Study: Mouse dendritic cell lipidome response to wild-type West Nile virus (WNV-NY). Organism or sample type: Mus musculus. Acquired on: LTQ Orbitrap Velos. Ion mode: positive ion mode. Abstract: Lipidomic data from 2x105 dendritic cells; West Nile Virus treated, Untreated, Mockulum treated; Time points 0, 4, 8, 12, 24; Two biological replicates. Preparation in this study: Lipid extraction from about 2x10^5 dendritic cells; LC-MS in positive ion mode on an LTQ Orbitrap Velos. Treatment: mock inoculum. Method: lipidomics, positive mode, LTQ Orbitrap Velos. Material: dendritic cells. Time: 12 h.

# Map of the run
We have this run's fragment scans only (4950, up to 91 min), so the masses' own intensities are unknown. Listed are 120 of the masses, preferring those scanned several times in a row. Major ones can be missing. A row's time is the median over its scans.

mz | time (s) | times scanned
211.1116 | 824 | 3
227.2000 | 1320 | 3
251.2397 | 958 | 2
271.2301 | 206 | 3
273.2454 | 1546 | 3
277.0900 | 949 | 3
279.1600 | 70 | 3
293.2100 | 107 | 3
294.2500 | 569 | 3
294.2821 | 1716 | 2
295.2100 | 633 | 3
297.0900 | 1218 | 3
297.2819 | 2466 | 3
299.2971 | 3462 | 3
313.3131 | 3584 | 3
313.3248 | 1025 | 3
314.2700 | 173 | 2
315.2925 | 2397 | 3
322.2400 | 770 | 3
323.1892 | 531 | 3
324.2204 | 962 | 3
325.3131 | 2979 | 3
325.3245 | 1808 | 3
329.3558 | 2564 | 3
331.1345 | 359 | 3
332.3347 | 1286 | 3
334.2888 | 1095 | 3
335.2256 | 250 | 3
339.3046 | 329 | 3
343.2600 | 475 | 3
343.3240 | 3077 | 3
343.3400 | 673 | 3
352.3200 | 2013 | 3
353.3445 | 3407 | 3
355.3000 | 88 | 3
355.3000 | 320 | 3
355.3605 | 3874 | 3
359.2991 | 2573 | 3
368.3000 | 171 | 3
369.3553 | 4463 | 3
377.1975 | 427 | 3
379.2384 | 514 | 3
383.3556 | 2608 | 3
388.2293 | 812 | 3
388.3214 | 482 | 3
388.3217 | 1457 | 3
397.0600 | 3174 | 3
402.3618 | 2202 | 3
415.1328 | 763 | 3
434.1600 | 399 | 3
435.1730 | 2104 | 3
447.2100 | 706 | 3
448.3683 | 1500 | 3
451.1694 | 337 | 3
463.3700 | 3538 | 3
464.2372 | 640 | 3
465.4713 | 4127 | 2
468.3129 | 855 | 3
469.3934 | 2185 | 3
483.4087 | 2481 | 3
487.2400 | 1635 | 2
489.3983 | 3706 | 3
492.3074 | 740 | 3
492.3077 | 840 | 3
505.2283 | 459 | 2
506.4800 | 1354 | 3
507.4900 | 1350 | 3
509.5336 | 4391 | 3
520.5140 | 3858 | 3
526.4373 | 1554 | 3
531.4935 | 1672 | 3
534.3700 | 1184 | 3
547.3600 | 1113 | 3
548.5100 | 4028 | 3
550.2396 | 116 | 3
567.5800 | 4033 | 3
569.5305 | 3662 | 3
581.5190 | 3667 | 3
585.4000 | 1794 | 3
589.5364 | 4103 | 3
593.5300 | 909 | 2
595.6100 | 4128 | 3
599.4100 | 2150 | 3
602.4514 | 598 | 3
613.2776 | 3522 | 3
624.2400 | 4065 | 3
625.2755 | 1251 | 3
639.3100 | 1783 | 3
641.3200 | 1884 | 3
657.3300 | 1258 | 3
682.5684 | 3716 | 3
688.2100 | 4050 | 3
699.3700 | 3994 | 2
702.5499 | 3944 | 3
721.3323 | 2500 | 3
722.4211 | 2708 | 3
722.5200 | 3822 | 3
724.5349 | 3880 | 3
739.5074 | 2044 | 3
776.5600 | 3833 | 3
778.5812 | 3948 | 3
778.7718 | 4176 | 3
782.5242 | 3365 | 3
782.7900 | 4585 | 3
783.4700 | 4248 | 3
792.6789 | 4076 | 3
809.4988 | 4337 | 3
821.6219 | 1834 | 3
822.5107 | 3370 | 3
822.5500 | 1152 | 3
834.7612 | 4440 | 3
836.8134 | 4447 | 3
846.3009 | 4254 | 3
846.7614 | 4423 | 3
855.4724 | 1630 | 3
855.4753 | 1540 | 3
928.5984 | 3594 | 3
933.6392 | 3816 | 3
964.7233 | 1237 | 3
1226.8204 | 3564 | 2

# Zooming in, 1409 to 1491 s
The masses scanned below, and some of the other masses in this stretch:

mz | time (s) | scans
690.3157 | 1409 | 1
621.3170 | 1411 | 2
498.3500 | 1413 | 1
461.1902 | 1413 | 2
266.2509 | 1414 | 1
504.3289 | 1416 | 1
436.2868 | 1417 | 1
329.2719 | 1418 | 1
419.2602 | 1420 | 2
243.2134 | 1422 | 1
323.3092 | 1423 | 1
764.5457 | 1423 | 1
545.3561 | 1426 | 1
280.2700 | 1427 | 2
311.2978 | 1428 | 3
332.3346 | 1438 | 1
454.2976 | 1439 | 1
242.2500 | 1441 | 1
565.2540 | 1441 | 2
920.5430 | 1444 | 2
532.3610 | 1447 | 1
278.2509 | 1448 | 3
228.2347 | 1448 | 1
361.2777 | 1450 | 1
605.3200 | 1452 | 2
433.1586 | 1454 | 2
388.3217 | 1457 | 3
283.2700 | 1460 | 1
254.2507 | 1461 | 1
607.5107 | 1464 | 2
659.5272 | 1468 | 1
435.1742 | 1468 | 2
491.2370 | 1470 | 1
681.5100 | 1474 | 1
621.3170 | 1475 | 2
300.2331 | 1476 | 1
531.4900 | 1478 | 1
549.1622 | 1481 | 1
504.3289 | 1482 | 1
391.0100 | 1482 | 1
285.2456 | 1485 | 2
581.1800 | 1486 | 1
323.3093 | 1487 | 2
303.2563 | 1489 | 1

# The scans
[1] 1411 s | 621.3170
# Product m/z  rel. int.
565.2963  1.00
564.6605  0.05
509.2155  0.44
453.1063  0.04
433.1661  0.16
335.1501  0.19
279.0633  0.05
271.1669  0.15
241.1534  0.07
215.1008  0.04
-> Ion formula C33H51O7P2+; adduct and structure open. A better scan would help confirm this. Much of the strong signal is not assigned to this ion.

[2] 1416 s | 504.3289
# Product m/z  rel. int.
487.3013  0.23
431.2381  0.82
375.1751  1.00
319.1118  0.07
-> Ion formula probably C29H47NO4P+. Estimated probability 0.59.
Assigned peaks: 319.1118: C17H20O4P+ | 375.1751: C21H28O4P+ | 431.2381: C25H36O4P+ | 487.3013: C29H44O4P+
Possible structures for C29H43O4P [M+NH4]+ (probability): CC(C)(C)c1cc2c(c(C(C)(C)C)c1)OP(=O)(O)Oc1c(cc(C(C)(C)C)cc1C(C)(C)C)C2 0.47 | something else 0.53

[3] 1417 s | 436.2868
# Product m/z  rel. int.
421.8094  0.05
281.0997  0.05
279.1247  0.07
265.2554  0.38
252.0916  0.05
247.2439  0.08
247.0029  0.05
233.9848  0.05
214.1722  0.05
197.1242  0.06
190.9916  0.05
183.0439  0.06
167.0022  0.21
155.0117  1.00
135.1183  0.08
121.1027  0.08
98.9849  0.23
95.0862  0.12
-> Ion formula probably C21H43NO6P+. Estimated probability 0.51.
Assigned peaks: 95.0862: C7H11+ | 98.9849: H4O4P+ | 121.1027: C9H13+ | 135.1183: C10H15+ | 155.0117: C3H8O5P+ | 183.0439: C5H12O5P+ | 247.2439: C18H31+ | 265.2554: C18H33O+

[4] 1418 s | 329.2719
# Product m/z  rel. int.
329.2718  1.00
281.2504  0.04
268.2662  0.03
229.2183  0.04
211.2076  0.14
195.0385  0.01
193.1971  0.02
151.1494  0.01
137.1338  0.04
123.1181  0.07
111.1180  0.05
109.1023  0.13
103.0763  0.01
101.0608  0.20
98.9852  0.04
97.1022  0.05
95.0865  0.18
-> Formula C19H36O4 ([M+H]+), rings plus double bonds: 2. No structure assigned.
Assigned peaks: 95.0865: C7H11+ | 97.1022: C7H13+ | 101.0608: C5H9O2+ | 103.0763: C5H11O2+ | 109.1023: C8H13+ | 111.1180: C8H15+ | 123.1181: C9H15+ | 137.1338: C10H17+ | 151.1494: C11H19+ | 193.1971: C14H25+ | 211.2076: C14H27O+ | 229.2183: C14H29O2+ | 281.2504: C18H33O2+ | 329.2718: C19H37O4+ precursor

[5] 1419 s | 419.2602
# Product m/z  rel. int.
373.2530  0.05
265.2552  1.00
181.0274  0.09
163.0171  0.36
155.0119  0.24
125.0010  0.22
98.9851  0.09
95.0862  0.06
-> Ranked ion formulas (unconfirmed): C21H40O6P+ 0.54; C26H36NaO3+ 0.09. Top candidate: [M+H]+ of C21H39O6P. Assuming C21H40O6P+: fragments: 373.2530 C20H38O4P+, 265.2552 C18H33O+, 181.0274 C5H10O5P+, 163.0171 C5H8O4P+, 155.0119 C3H8O5P+, 125.0010 C2H6O4P+, 98.9851 H4O4P+, 95.0862 C7H11+. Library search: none.

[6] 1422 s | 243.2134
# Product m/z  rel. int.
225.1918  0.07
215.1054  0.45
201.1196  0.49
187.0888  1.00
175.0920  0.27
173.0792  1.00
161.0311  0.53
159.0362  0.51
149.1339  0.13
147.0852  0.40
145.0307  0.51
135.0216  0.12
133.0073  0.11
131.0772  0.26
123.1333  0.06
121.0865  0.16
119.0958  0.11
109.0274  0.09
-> Fragments with one fitting formula: 149.1339 C11H17+. No confident formula. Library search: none.

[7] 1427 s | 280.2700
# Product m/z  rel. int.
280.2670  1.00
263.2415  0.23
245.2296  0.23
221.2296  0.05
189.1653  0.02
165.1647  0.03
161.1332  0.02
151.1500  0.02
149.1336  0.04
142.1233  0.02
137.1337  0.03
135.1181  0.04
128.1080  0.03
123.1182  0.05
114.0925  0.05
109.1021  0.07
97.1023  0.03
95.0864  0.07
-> No confident formula. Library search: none.

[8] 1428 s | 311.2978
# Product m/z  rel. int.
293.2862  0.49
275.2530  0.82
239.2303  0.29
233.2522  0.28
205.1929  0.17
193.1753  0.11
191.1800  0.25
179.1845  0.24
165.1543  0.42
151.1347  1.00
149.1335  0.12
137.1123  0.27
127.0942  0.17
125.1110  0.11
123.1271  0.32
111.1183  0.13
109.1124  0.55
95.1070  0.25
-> Ion formula probably C20H39O2+. Much of the strong signal is not assigned to this ion.

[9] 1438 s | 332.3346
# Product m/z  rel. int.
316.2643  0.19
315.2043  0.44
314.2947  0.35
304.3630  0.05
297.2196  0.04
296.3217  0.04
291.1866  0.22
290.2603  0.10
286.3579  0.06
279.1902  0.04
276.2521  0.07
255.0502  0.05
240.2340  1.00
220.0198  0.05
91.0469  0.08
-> Ion formula C23H42N+; adduct and structure open. A better scan would help confirm this.

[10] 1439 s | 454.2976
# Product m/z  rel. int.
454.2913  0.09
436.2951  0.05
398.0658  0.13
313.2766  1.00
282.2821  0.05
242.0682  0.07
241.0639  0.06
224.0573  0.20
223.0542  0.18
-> LPE 16:0, C21H44NO7P, [M+H]+; lysophosphatidylethanolamine by its class-specific fragments.
Assigned peaks: 223.0542: C11H12O3P+ | 241.0639: C11H14O4P+ | 282.2821: C18H36NO+ | 313.2766: C19H37O3+

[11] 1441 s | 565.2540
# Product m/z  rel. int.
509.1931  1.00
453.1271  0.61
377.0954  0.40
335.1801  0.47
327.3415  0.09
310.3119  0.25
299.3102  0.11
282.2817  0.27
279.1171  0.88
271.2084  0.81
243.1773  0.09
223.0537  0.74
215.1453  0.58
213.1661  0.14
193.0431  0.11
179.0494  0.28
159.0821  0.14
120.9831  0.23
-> Ion formula probably C29H43O7P2+. Estimated probability 0.58.
Assigned peaks: 159.0821: C11H11O+ | 179.0494: C6H12O4P+ | 213.1661: C16H21+ | 215.1453: C15H19O+ | 223.0537: C11H12O3P+ | 243.1773: C17H23O+ | 271.2084: C19H27O+ | 279.1171: C15H20O3P+ | 335.1801: C19H28O3P+ | 377.0954: C15H23O7P2+ | 453.1271: C21H27O7P2+

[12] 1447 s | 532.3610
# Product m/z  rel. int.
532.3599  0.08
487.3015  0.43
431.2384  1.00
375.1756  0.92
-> Precursor loses C2H7N to 487.3015. Ranked ion formulas (unconfirmed): C31H51NO4P+ 0.73. Top candidate: [M+H]+ of C31H50NO4P. Assuming C31H51NO4P+: fragments: 487.3015 C29H44O4P+, 431.2384 C25H36O4P+, 375.1756 C21H28O4P+. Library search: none.

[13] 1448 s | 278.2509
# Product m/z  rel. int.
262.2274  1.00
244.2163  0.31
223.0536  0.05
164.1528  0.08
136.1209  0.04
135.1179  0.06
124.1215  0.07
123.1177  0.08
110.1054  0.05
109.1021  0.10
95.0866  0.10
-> Ion formula probably C18H32NO+. A better scan would help confirm this.

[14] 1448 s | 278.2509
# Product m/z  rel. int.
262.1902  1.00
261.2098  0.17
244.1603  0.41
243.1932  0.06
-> Ion formula C18H32NO+; adduct and structure open. A better scan would help confirm this. Much of the strong signal is not assigned to this ion.

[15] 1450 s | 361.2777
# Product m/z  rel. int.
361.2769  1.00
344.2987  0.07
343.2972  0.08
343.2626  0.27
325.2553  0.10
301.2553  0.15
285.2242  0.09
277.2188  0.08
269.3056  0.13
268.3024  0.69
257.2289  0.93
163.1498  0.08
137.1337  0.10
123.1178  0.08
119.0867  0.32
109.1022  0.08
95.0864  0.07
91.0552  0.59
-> Likely formula C23H36O3 ([M+H]+, ion C23H37O3+). Estimated probability 0.74.
Assigned peaks: 91.0552: C7H7+ | 95.0864: C7H11+ | 109.1022: C8H13+ | 119.0867: C9H11+ | 123.1178: C9H15+ | 137.1337: C10H17+ | 163.1498: C12H19+ | 257.2289: C19H29+ | 277.2188: C18H29O2+ | 285.2242: C20H29O+ | 301.2553: C21H33O+ | 325.2553: C23H33O+ | 361.2769: C23H37O3+ precursor

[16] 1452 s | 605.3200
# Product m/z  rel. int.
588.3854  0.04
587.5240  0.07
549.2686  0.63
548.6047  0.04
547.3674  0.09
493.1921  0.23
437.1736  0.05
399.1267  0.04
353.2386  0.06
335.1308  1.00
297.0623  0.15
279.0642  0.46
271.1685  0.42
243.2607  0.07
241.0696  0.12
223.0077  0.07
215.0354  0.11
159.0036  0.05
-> Ion formula C33H51O6P2+; adduct and structure open. A better scan would help confirm this.

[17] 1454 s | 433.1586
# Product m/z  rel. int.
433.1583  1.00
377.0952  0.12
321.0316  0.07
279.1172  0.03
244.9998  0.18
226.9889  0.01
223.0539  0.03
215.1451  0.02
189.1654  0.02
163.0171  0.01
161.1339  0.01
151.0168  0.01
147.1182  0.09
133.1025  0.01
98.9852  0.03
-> Precursor loses C4H8 to 377.0952. Fragments with one fitting formula: 161.1339 C12H17+, 147.1182 C11H15+. Ranked ion formulas (unconfirmed): C19H31O7P2+ 0.24. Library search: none.

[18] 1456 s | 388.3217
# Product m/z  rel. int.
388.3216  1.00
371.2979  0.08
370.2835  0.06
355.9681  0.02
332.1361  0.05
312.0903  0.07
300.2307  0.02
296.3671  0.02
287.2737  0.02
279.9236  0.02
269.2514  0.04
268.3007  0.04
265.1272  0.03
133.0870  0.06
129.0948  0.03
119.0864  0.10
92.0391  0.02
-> Fragments with one fitting formula: 133.0870 C6H13O3+, 119.0864 C9H11+. No confident formula. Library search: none.

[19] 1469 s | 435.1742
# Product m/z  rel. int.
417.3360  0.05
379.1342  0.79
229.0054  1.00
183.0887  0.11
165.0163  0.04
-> Likely formula C19H32O7P2 ([M+H]+, ion C19H33O7P2+). A better scan would help confirm this. Estimated probability 0.76.
Assigned peaks: 229.0054: C5H11O6P2+
Possible structures for C19H32O7P2 [M+H]+ (probability): CC(C)(C)c1ccc(OP2OCC(CO)(COP(O)O)CO2)c(C(C)(C)C)c1 (in silico) 0.13 | something else 0.87

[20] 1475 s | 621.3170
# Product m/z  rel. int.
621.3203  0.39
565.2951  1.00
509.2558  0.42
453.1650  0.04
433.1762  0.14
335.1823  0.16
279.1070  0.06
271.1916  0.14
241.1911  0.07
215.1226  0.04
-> Ion formula C33H51O7P2+; adduct and structure open. A better scan would help confirm this.

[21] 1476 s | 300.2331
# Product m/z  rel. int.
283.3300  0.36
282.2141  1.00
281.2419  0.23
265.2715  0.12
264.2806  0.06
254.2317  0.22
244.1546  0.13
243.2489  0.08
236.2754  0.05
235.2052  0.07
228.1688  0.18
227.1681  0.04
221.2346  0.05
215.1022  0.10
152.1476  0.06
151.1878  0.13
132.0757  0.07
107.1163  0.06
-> Ion formula probably C18H31NNaO+. This ion alone may not settle the call.

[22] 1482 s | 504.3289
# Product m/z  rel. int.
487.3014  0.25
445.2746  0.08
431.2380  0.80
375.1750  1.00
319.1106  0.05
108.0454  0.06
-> Ion formula probably C29H47NO4P+. Estimated probability 0.59.
Assigned peaks: 375.1750: C21H28O4P+ | 431.2380: C25H36O4P+ | 487.3014: C29H44O4P+
Possible structures for C29H43O4P [M+NH4]+ (probability): CC(C)(C)c1cc2c(c(C(C)(C)C)c1)OP(=O)(O)Oc1c(cc(C(C)(C)C)cc1C(C)(C)C)C2 0.47 | something else 0.53

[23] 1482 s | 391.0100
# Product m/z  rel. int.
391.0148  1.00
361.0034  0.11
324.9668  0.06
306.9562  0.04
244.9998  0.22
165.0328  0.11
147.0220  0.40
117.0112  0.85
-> Ranked ion formulas (unconfirmed): C10H14N2NaO9P2+ 0.26. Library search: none.

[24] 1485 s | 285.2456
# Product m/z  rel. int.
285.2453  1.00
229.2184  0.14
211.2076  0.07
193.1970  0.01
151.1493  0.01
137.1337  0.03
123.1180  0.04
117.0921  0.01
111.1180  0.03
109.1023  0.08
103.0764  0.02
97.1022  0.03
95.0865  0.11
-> A weak lead: MG 14:0, C17H34O4, [M+H-H2O]+. Estimated probability 0.59.
Assigned peaks: 95.0865: C7H11+ | 97.1022: C7H13+ | 103.0764: C5H11O2+ | 109.1023: C8H13+ | 111.1180: C8H15+ | 117.0921: C6H13O2+ | 123.1180: C9H15+ | 137.1337: C10H17+ | 151.1493: C11H19+ | 193.1970: C14H25+ | 211.2076: C14H27O+ | 229.2184: C14H29O2+ | 285.2453: C17H33O3+ precursor

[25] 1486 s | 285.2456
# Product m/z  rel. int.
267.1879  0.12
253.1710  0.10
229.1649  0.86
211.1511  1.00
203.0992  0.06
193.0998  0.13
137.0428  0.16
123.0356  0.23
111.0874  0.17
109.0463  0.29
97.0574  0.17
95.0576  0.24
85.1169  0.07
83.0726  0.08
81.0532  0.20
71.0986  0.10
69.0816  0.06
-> Ion formula C17H33O3+; adduct and structure open. A better scan would help confirm this. Much of the strong signal is not assigned to this ion.

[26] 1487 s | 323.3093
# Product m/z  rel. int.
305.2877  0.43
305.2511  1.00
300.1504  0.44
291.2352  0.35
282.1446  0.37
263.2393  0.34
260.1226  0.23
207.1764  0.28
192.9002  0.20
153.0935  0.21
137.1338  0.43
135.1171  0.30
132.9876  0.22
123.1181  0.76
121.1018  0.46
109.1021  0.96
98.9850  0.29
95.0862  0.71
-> Fragments with one fitting formula: 123.1181 C9H15+, 121.1018 C9H13+, 109.1021 C8H13+, 95.0862 C7H11+. No confident formula. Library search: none.

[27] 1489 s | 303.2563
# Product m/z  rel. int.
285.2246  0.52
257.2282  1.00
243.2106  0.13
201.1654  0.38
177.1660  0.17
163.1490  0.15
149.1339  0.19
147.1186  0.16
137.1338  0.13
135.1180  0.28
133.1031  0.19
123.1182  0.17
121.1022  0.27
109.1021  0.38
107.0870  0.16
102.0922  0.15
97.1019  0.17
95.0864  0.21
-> Ion formula probably C17H35O4+. This ion alone may not settle the call. Estimated probability 0.50.
Assigned peaks: 95.0864: C7H11+ | 97.1019: C7H13+ | 107.0870: C8H11+ | 109.1021: C8H13+ | 121.1022: C9H13+ | 123.1182: C9H15+ | 133.1031: C10H13+ | 135.1180: C10H15+ | 137.1338: C10H17+ | 147.1186: C11H15+ | 149.1339: C11H17+ | 163.1490: C12H19+ | 201.1654: C15H21+

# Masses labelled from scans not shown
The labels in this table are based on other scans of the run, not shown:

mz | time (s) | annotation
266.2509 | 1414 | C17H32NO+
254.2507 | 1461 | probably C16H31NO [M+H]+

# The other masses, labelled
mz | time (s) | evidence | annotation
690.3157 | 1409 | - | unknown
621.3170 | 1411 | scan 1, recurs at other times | probably C33H51O7P2+ (the spectrum may be mixed) (perhaps background, or a peak's tail)
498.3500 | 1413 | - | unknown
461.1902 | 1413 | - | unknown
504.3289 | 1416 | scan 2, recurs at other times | tentatively C29H47NO4P+ (perhaps background, or a peak's tail)
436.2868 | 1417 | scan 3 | tentatively C21H43NO6P+
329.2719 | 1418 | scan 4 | probably C19H36O4 [M+H]+
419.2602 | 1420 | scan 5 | unknown
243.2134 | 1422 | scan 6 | unknown
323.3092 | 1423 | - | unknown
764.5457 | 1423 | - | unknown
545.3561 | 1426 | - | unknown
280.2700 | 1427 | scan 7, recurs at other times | unknown (perhaps background, or a peak's tail)
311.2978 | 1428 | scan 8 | tentatively C20H39O2+ (the spectrum may be mixed)
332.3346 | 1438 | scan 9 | probably C23H42N+
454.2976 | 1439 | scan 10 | LPE 16:0, C21H44NO7P [M+H]+
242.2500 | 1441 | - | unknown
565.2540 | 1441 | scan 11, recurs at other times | tentatively C29H43O7P2+ (perhaps background, or a peak's tail)
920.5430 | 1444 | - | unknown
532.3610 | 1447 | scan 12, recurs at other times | unknown (perhaps background, or a peak's tail)
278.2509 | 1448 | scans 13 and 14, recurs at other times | tentatively C18H32NO+ (perhaps background, or a peak's tail)
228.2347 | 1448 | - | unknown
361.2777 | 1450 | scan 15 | probably C23H36O3 [M+H]+
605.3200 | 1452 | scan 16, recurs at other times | probably C33H51O6P2+ (perhaps background, or a peak's tail)
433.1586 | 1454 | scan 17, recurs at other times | unknown (perhaps background, or a peak's tail)
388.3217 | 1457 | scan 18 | unknown
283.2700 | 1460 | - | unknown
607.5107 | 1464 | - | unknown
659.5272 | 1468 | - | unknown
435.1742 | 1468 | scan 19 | probably C19H32O7P2 [M+H]+
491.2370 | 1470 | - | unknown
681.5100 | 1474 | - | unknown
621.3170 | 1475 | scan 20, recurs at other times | probably C33H51O7P2+ (perhaps background, or a peak's tail)
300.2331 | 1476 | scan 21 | tentatively C18H31NNaO+
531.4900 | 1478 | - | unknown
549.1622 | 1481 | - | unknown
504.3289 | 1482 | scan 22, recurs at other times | tentatively C29H47NO4P+ (perhaps background, or a peak's tail)
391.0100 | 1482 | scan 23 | unknown
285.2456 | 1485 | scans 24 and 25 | tentatively MG 14:0, C17H34O4 [M+H-H2O]+
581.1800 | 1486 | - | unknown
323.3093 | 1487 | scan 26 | unknown
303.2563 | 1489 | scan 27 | tentatively C17H35O4+